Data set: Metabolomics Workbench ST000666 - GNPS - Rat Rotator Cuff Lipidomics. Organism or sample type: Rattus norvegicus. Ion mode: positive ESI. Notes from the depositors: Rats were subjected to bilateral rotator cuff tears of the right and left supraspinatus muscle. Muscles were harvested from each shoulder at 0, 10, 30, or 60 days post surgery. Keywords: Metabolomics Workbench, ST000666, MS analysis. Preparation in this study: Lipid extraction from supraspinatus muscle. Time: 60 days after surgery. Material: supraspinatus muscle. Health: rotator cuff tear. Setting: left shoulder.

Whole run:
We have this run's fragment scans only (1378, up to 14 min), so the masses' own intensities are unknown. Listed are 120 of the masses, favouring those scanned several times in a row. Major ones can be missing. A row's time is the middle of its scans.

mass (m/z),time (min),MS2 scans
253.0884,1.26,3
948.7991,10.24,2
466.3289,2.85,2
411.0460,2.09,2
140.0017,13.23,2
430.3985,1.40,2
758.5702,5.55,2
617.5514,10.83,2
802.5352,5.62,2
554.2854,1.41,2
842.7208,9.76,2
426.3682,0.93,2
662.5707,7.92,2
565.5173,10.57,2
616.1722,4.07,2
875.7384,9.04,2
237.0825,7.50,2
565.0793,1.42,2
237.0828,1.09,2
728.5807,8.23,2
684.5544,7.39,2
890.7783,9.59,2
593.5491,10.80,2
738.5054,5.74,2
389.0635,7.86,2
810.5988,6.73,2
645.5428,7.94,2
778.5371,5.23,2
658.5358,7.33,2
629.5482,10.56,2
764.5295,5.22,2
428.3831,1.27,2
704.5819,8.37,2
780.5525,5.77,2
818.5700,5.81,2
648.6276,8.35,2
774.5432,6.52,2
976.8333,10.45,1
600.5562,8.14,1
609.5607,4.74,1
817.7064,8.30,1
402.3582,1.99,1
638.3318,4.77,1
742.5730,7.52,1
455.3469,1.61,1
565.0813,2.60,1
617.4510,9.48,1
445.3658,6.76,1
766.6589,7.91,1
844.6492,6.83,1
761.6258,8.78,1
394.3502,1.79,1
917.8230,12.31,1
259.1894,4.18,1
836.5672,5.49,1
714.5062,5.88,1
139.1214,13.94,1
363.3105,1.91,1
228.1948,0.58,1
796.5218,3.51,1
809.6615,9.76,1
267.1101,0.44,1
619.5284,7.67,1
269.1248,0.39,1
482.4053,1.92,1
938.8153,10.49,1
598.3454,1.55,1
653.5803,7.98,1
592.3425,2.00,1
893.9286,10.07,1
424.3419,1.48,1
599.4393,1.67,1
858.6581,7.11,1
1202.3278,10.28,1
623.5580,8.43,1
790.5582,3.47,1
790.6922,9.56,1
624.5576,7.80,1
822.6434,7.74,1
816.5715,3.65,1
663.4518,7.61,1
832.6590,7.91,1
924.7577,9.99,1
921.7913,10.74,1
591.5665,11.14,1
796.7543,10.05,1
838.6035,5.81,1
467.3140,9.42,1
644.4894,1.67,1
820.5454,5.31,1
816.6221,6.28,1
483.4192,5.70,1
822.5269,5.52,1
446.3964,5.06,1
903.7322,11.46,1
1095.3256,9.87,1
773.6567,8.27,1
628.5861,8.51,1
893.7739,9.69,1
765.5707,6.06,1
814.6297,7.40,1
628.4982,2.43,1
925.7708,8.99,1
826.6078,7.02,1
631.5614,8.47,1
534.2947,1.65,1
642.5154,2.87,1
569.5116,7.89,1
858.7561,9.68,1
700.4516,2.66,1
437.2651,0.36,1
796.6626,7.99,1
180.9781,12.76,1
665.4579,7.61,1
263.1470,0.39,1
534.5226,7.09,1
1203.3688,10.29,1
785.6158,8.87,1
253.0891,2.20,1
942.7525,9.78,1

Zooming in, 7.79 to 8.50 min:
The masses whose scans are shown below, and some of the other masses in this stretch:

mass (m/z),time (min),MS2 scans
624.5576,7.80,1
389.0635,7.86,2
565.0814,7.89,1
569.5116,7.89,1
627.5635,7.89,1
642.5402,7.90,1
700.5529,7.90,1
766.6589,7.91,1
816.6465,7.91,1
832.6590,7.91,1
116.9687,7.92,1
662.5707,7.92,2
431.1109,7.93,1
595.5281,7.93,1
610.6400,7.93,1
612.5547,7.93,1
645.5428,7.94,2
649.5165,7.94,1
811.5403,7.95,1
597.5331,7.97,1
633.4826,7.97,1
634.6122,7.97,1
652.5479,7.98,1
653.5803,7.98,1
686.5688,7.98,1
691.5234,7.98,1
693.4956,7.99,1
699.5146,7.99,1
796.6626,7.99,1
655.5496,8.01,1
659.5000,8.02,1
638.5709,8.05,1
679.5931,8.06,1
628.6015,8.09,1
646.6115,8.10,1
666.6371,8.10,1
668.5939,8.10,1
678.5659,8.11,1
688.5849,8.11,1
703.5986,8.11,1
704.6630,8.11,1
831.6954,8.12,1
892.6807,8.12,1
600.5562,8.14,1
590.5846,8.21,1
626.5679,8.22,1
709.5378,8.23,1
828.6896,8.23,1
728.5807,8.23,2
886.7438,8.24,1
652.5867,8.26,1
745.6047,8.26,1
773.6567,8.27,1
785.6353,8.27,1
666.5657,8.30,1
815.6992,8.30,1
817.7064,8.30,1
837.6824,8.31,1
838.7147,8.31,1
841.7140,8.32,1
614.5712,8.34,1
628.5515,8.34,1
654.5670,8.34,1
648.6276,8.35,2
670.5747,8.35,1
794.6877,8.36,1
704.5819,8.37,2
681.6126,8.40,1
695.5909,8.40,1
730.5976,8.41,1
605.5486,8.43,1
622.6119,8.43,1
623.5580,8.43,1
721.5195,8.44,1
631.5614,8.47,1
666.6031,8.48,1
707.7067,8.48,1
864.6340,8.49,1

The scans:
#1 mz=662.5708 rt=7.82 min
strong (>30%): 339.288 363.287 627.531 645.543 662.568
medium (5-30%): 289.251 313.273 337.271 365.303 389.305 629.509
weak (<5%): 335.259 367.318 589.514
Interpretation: DG 18:1_20:3, C41H72O5, [M+NH4]+; diacylglycerol by its class-specific fragments. Double-bond positions are not determined.
Assigned peaks: 662.568 C41H76NO5+ (precursor); 645.543 C41H73O5+ loss of NH3; 627.531 C41H71O4+ loss of H2O + NH3; 389.305 C25H41O3+; 365.303 C23H41O3+; 363.287 C23H39O3+; 339.288 C21H39O3+; 335.259 C21H35O3+; 313.273 C19H37O3+; 289.251 C20H33O+

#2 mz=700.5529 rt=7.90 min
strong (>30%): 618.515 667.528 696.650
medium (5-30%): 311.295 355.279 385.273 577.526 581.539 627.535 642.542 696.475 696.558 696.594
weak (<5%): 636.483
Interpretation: Ion formula probably C43H74NO6+. A better scan would help confirm this.

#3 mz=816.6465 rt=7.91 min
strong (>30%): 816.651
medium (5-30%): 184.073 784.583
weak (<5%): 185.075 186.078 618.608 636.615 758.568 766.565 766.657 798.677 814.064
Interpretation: Level 3: PC 38:1 | C46H90NO8P | [M+H]+.
Assigned peaks: 816.651 C46H91NO8P+ (precursor); 758.568 C42H81NO8P+ loss of C4H10; 184.073 C5H15NO4P+

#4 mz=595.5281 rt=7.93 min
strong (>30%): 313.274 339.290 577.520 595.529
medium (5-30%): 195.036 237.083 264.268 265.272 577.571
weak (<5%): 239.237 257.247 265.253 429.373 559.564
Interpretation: Ion formula probably C37H71O5+.
Assigned peaks: 595.529 C37H71O5+ (precursor); 577.520 C37H69O4+ loss of H2O; 339.290 C21H39O3+; 313.274 C19H37O3+

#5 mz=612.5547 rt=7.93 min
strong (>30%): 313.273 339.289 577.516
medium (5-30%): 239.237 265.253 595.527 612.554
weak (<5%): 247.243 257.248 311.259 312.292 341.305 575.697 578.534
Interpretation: Lipid: DG 16:0_18:1 (C37H70O5, [M+NH4]+).
Assigned peaks: 612.554 C37H74NO5+ (precursor); 595.527 C37H71O5+ loss of NH3; 577.516 C37H69O4+ loss of H2O + NH3; 339.289 C21H39O3+; 313.273 C19H37O3+; 265.253 C18H33O+; 239.237 C16H31O+

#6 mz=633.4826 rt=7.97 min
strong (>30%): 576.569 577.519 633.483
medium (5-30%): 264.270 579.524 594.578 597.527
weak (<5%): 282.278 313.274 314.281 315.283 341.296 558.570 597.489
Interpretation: Elutes with scan 5, and together they fit one molecule, C37H70O5, as [M+NH4]+ there and [M+K]+ here. So this ion is probably C37H70KO5+.
Assigned peaks: 633.483 C37H70KO5+ (precursor); 577.519 C37H69O4+ loss of HKO; 313.274 C19H37O3+

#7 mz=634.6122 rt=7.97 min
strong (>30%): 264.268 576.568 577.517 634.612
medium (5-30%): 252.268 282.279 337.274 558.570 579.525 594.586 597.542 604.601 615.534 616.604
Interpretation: Lipid: Cer 18:1;O2/23:1 (C41H79NO3, [M+H]+).
Assigned peaks: 634.612 C41H80NO3+ (precursor); 616.604 C41H78NO2+ loss of H2O; 604.601 C40H78NO2+ loss of CH2O; 594.586 C38H76NO3+ loss of C3H4; 337.274 C21H37O3+; 282.279 C18H36NO+; 264.268 C18H34N+; 252.268 C17H34N+

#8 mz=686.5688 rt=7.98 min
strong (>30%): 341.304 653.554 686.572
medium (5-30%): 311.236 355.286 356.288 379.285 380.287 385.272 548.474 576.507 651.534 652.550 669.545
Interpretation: Level 3: DG 18:0_22:6 | C43H72O5 | [M+NH4]+.
Assigned peaks: 686.572 C43H76NO5+ (precursor); 669.545 C43H73O5+ loss of NH3; 651.534 C43H71O4+ loss of H2O + NH3; 385.272 C25H37O3+; 379.285 C23H39O4+; 355.286 C21H39O4+; 341.304 C21H41O3+; 311.236 C22H31O+

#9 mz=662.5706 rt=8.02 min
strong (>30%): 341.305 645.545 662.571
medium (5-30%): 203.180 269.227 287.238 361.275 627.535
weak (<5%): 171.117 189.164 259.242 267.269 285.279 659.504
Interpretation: Lipid: DG 18:0_20:4 (C41H72O5, [M+NH4]+).
Assigned peaks: 662.571 C41H76NO5+ (precursor); 645.545 C41H73O5+ loss of NH3; 627.535 C41H71O4+ loss of H2O + NH3; 361.275 C23H37O3+; 341.305 C21H41O3+; 287.238 C20H31O+; 269.227 C20H29+; 203.180 C15H23+

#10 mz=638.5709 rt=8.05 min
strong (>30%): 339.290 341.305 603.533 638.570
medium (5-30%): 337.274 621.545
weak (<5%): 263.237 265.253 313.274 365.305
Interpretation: [M+NH4]+ of DG 36:2, C39H72O5 (rule-based lipid annotation).
Assigned peaks: 638.570 C39H76NO5+ (precursor); 621.545 C39H73O5+ loss of NH3; 603.533 C39H71O4+ loss of H2O + NH3; 341.305 C21H41O3+; 339.290 C21H39O3+; 337.274 C21H37O3+

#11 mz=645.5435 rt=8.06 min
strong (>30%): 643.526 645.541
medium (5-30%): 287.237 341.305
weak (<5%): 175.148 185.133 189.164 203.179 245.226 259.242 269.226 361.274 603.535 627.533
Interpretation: This mass peaks at the same time as that of scan 1, and the two masses fit one molecule, C41H72O5, as [M+NH4]+ there and [M+H]+ here. The ion is then C41H73O5+.

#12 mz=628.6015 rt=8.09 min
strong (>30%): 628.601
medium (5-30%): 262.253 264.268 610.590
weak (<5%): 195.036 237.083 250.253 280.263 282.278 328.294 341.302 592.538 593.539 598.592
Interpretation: The ion is C42H78NO2+. Estimated probability 0.99.
Assigned peaks: 628.601 C42H78NO2+ (precursor); 610.590 C42H76NO+ loss of H2O; 598.592 C41H76NO+ loss of CH2O; 282.278 C18H36NO+; 280.263 C18H34NO+; 264.268 C18H34N+; 262.253 C18H32N+; 250.253 C17H32N+

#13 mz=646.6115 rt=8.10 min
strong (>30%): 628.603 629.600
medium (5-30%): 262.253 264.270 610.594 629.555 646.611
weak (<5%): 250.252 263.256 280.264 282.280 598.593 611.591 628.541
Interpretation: Likely formula C42H79NO3 ([M+H]+, ion C42H80NO3+). Estimated probability 0.96. Class: Sphingolipids.
Assigned peaks: 646.611 C42H80NO3+ (precursor); 628.603 C42H78NO2+ loss of H2O; 610.594 C42H76NO+ loss of 2 H2O; 280.264 C18H34NO+; 264.270 C18H34N+; 262.253 C18H32N+

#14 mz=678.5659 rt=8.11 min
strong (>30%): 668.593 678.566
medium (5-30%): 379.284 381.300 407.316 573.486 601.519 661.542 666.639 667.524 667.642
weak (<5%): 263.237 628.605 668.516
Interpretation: The ion is C41H76NO6+. A better scan would help confirm this. Estimated probability 0.94.
Assigned peaks: 678.566 C41H76NO6+ (precursor); 661.542 C41H73O6+ loss of NH3; 601.519 C39H69O4+ loss of C2H7NO2; 573.486 C37H65O4+; 407.316 C25H43O4+; 381.300 C23H41O4+; 379.284 C23H39O4+; 263.237 C18H31O+

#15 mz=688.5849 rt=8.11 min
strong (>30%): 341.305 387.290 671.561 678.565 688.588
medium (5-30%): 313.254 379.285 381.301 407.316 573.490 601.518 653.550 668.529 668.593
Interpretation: Lipid: DG 18:0_22:5 (C43H74O5, [M+NH4]+).
Assigned peaks: 688.588 C43H78NO5+ (precursor); 671.561 C43H75O5+ loss of NH3; 653.550 C43H73O4+ loss of H2O + NH3; 601.518 C39H69O4+ loss of C4H9NO; 573.490 C37H65O4+; 407.316 C25H43O4+; 387.290 C25H39O3+; 381.301 C23H41O4+; 379.285 C23H39O4+; 341.305 C21H41O3+; 313.254 C22H33O+

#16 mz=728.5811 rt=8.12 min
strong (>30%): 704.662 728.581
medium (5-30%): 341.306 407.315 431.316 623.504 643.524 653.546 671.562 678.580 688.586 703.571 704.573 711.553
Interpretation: Ion formula probably C45H78NO6+. A better scan would help confirm this.

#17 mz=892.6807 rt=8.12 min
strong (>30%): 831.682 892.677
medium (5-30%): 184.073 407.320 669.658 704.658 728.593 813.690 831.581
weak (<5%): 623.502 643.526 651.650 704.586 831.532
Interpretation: Tentatively the lipid PC 44:5 (C52H94NO8P, [M+H]+). A better scan would help confirm this. Estimated probability 0.66.
Assigned peaks: 892.677 C52H95NO8P+ (precursor); 831.682 C51H94NO5P+•; 704.658 C45H86NO4+; 669.658 C46H85O2+; 184.073 C5H15NO4P+

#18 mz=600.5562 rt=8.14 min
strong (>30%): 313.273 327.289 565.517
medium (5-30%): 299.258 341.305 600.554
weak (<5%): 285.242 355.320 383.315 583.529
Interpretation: DG 33:0, C36H70O5, [M+NH4]+; diacylglycerol by its class-specific fragments.
Assigned peaks: 600.554 C36H74NO5+ (precursor); 583.529 C36H71O5+ loss of NH3; 565.517 C36H69O4+ loss of H2O + NH3; 341.305 C21H41O3+; 327.289 C20H39O3+; 313.273 C19H37O3+; 299.258 C18H35O3+

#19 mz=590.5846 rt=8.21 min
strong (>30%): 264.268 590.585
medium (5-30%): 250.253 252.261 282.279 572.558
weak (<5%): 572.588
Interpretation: ceramide; Cer 39:1;O2; C39H77NO3; [M+H-H2O]+.
Assigned peaks: 590.585 C39H76NO2+ (precursor); 282.279 C18H36NO+; 264.268 C18H34N+; 250.253 C17H32N+

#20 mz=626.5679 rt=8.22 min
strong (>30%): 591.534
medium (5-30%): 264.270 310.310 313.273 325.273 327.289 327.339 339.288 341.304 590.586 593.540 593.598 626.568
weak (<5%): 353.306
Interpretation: Likely formula C38H72O5 ([M+NH4]+, ion C38H76NO5+). Estimated probability 0.94.
Assigned peaks: 626.568 C38H76NO5+ (precursor); 591.534 C38H71O4+ loss of H2O + NH3; 353.306 C22H41O3+; 341.304 C21H41O3+; 339.288 C21H39O3+; 327.289 C20H39O3+; 325.273 C20H37O3+; 313.273 C19H37O3+; 310.310 C20H40NO+; 264.270 C18H34N+

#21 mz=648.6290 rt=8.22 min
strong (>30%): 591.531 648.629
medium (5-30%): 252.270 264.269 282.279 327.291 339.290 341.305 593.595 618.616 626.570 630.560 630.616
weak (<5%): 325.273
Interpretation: Fragments are those of a ceramide. Mass fits Cer 18:1;O2/24:1, C42H81NO3, as [M+H]+. Double-bond positions are not determined.
Assigned peaks: 648.629 C42H82NO3+ (precursor); 630.616 C42H80NO2+ loss of H2O; 618.616 C41H80NO2+ loss of CH2O; 341.305 C21H41O3+; 339.290 C21H39O3+; 327.291 C20H39O3+; 325.273 C20H37O3+; 282.279 C18H36NO+; 264.269 C18H34N+; 252.270 C17H34N+

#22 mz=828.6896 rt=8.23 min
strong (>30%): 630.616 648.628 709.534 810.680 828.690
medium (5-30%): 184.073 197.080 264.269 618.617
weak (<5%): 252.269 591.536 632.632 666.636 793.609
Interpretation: The ion is C48H94NO9+. Estimated probability 1.00.
Assigned peaks: 828.690 C48H94NO9+ (precursor); 810.680 C48H92NO8+ loss of H2O; 648.628 C42H82NO3+; 630.616 C42H80NO2+; 618.617 C41H80NO2+; 264.269 C18H34N+; 197.080 C10H13O4+

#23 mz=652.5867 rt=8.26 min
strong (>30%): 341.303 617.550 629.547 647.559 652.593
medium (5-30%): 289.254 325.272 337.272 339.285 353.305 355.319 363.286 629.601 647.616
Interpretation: Level 3: DG 37:2 | C40H74O5 | [M+NH4]+. Only the total of carbons and double bonds is known.
Assigned peaks: 652.593 C40H78NO5+ (precursor); 617.550 C40H73O4+ loss of H2O + NH3; 355.319 C22H43O3+; 353.305 C22H41O3+; 337.272 C21H37O3+; 325.272 C20H37O3+; 289.254 C20H33O+

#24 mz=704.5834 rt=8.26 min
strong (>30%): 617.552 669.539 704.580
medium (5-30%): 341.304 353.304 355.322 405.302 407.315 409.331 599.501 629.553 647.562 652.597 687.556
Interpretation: Ion formula probably C43H78NO6+. Estimated probability 0.54.
Assigned peaks: 704.580 C43H78NO6+ (precursor); 687.556 C43H75O6+ loss of NH3; 647.562 C41H75O5+ loss of C2H3NO; 629.553 C41H73O4+ loss of C2H5NO2; 617.552 C40H73O4+ loss of C3H5NO2; 599.501 C39H67O4+; 409.331 C25H45O4+; 407.315 C25H43O4+; 405.302 C25H41O4+; 355.322 C22H43O3+; 353.304 C22H41O3+; 341.304 C21H41O3+

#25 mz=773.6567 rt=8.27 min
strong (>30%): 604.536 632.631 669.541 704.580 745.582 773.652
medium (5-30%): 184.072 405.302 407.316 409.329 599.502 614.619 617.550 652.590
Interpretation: Ion formula probably C44H90N2O6P+. A better scan would help confirm this.

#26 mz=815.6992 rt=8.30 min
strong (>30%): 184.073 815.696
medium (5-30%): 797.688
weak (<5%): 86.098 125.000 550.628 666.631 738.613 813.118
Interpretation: sphingomyelin; SM 42:1;O2; C47H95N2O6P; [M+H]+.
Assigned peaks: 815.696 C47H96N2O6P+ (precursor); 797.688 C47H94N2O5P+ loss of H2O; 184.073 C5H15NO4P+

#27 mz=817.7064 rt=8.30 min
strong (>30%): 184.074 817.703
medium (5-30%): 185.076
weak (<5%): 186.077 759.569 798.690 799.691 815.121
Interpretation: Tentatively the lipid SM 42:1;O2 (C47H95N2O6P, [M+H]+). The selected precursor is its M+2 isotope peak. Estimated probability 0.70.

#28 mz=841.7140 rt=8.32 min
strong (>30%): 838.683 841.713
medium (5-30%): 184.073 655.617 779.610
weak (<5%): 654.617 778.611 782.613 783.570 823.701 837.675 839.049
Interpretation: Lipid: SM 44:2;O2 (C49H97N2O6P, [M+H]+).
Assigned peaks: 841.713 C49H98N2O6P+ (precursor); 655.617 C41H84O3P+; 184.073 C5H15NO4P+

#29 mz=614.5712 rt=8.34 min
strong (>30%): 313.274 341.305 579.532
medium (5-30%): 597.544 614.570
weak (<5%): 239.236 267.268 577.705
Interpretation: diacylglycerol; DG 16:0_18:0; C37H72O5; [M+NH4]+. The spectrum gives chain length, not branching or attachment site.
Assigned peaks: 614.570 C37H76NO5+ (precursor); 597.544 C37H73O5+ loss of NH3; 579.532 C37H71O4+ loss of H2O + NH3; 341.305 C21H41O3+; 313.274 C19H37O3+

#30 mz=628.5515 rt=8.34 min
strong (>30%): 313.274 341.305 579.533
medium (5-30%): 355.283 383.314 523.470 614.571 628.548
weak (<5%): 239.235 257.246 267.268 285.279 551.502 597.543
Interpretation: The ion is C37H74NO6+. Estimated probability 0.92. Class: Glycerolipids.
Assigned peaks: 628.548 C37H74NO6+ (precursor); 523.470 C33H63O4+; 383.314 C23H43O4+; 355.283 C21H39O4+; 341.305 C21H41O3+; 313.274 C19H37O3+

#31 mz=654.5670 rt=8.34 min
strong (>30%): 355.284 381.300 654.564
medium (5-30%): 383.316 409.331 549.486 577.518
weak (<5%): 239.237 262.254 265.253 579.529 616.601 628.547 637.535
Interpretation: The ion is C39H76NO6+. Estimated probability 0.99.
Assigned peaks: 654.564 C39H76NO6+ (precursor); 577.518 C37H69O4+ loss of C2H7NO2; 549.486 C35H65O4+; 409.331 C25H45O4+; 383.316 C23H43O4+; 381.300 C23H41O4+; 355.284 C21H39O4+

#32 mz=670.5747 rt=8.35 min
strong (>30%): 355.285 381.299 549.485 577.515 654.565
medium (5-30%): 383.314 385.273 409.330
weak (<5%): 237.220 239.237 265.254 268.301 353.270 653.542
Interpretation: Ion formula probably C43H76NO4+. Estimated probability 0.59.
Assigned peaks: 549.485 C35H65O4+; 409.330 C25H45O4+; 385.273 C25H37O3+; 383.314 C23H43O4+; 381.299 C23H41O4+; 355.285 C21H39O4+; 265.254 C18H33O+; 239.237 C16H31O+

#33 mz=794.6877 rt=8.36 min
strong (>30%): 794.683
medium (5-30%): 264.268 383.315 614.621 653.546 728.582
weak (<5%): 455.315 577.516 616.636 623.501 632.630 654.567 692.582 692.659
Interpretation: Ion formula probably C48H92NO7+. Estimated probability 0.63.
Assigned peaks: 794.683 C48H92NO7+ (precursor); 692.659 C44H86NO4+; 692.582 C42H78NO6+; 654.567 C39H76NO6+; 632.630 C42H82NO2+; 616.636 C42H82NO+; 614.621 C42H80NO+; 577.516 C37H69O4+; 383.315 C23H43O4+; 264.268 C18H34N+

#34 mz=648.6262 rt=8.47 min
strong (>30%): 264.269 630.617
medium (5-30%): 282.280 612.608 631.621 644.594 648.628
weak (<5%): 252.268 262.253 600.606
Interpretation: Fragments are those of a ceramide. Mass fits Cer 18:1;O2/24:1, C42H81NO3, as [M+H]+.
Assigned peaks: 648.628 C42H82NO3+ (precursor); 630.617 C42H80NO2+ loss of H2O; 612.608 C42H78NO+ loss of 2 H2O; 282.280 C18H36NO+; 264.269 C18H34N+

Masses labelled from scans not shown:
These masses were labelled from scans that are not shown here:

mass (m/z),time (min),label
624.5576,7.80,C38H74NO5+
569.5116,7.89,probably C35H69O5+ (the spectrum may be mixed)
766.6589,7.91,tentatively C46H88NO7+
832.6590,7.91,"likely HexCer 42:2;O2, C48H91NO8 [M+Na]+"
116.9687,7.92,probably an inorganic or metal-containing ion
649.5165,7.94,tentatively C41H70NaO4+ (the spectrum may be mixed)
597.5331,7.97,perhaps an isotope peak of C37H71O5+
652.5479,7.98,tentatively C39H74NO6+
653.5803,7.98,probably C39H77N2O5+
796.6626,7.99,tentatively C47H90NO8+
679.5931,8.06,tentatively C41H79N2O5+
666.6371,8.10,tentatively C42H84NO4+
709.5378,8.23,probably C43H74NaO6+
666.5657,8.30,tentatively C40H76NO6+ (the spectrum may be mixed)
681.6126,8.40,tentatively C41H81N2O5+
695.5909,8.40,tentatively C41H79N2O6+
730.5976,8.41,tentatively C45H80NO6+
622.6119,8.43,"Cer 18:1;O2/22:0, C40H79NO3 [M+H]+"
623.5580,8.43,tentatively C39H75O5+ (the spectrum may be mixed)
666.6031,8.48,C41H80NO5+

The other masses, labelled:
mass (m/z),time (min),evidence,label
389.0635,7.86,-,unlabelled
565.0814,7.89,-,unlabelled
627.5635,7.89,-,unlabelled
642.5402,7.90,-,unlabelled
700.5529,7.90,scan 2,tentatively C43H74NO6+
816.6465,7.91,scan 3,"PC 38:1, C46H90NO8P [M+H]+"
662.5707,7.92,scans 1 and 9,"DG 18:1_20:3, C41H72O5 [M+NH4]+"
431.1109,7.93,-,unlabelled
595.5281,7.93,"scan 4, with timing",probably [M+H]+ of the molecule that gives 612.5547 (DG 16:0_18:1)
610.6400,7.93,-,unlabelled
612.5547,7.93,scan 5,"DG 16:0_18:1, C37H70O5 [M+NH4]+"
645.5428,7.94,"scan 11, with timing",probably [M+H]+ of the molecule that gives 662.5707 (DG 18:1_20:3)
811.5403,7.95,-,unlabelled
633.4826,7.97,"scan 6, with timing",probably [M+K]+ of the molecule that gives 612.5547 (DG 16:0_18:1)
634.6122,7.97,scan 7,"Cer 18:1;O2/23:1, C41H79NO3 [M+H]+"
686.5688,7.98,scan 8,"DG 18:0_22:6, C43H72O5 [M+NH4]+"
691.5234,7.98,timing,probably [M+Na]+ of the molecule that gives 686.5688 (DG 18:0_22:6)
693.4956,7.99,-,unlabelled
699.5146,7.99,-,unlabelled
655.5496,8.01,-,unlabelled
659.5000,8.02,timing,probably [M+K]+ of the molecule that gives 638.5709 (DG 36:2)
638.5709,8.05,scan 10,"DG 36:2, C39H72O5 [M+NH4]+"
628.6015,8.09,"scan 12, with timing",probably [M+H-H2O]+ of the molecule that gives 646.6115 (C42H79NO3)
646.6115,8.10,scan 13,probably C42H79NO3 [M+H]+
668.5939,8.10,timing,probably [M+Na]+ of the molecule that gives 646.6115 (C42H79NO3)
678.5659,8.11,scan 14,probably C41H76NO6+
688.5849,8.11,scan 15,"DG 18:0_22:5, C43H74O5 [M+NH4]+"
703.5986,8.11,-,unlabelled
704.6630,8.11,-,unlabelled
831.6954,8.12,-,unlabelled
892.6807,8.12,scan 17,"tentatively PC 44:5, C52H94NO8P [M+H]+"
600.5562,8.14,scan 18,"DG 33:0, C36H70O5 [M+NH4]+"
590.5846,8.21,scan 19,"Cer 39:1;O2, C39H77NO3 [M+H-H2O]+"
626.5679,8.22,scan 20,probably C38H72O5 [M+NH4]+
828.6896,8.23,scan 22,C48H94NO9+
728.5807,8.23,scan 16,tentatively C45H78NO6+
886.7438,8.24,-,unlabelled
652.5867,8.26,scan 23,"DG 37:2, C40H74O5 [M+NH4]+"
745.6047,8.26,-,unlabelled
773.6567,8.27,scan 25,tentatively C44H90N2O6P+
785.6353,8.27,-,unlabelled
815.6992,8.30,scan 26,"SM 42:1;O2, C47H95N2O6P [M+H]+"
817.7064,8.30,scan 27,perhaps an isotope peak of C47H96N2O6P+
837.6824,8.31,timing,probably [M+Na]+ of the molecule that gives 815.6992 (SM 42:1;O2)
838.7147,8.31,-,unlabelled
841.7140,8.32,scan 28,"SM 44:2;O2, C49H97N2O6P [M+H]+"
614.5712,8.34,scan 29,"DG 16:0_18:0, C37H72O5 [M+NH4]+"
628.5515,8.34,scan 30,C37H74NO6+
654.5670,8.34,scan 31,C39H76NO6+
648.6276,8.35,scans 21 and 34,"Cer 18:1;O2/24:1, C42H81NO3 [M+H]+"
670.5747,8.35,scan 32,tentatively C43H76NO4+
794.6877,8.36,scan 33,tentatively C48H92NO7+
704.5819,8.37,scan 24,tentatively C43H78NO6+
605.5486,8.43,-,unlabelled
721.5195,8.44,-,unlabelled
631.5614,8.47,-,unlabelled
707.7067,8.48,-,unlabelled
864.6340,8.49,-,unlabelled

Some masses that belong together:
- At 7.92 min, 2 masses probably come from one molecule, DG 18:1_20:3 (C41H72O5): 662.5707 [M+NH4]+ and 645.5428 [M+H]+.
- At 7.93 min, 3 masses probably come from one molecule, DG 16:0_18:1 (C37H70O5): 612.5547 [M+NH4]+, 595.5281 [M+H]+ and 633.4826 [M+K]+.
- At 7.98 min, 2 masses probably come from one molecule, DG 18:0_22:6 (C43H72O5): 686.5688 [M+NH4]+ and 691.5234 [M+Na]+.
- At 8.05 min, 2 masses probably come from one molecule, DG 36:2 (C39H72O5): 638.5709 [M+NH4]+ and 659.5000 [M+K]+.
- At 8.10 min, 3 masses probably come from one molecule, C42H79NO3: 646.6115 [M+H]+, 668.5939 [M+Na]+ and 628.6015 [M+H-H2O]+.
- At 8.30 min, 2 masses probably come from one molecule, SM 42:1;O2 (C47H95N2O6P): 815.6992 [M+H]+ and 837.6824 [M+Na]+.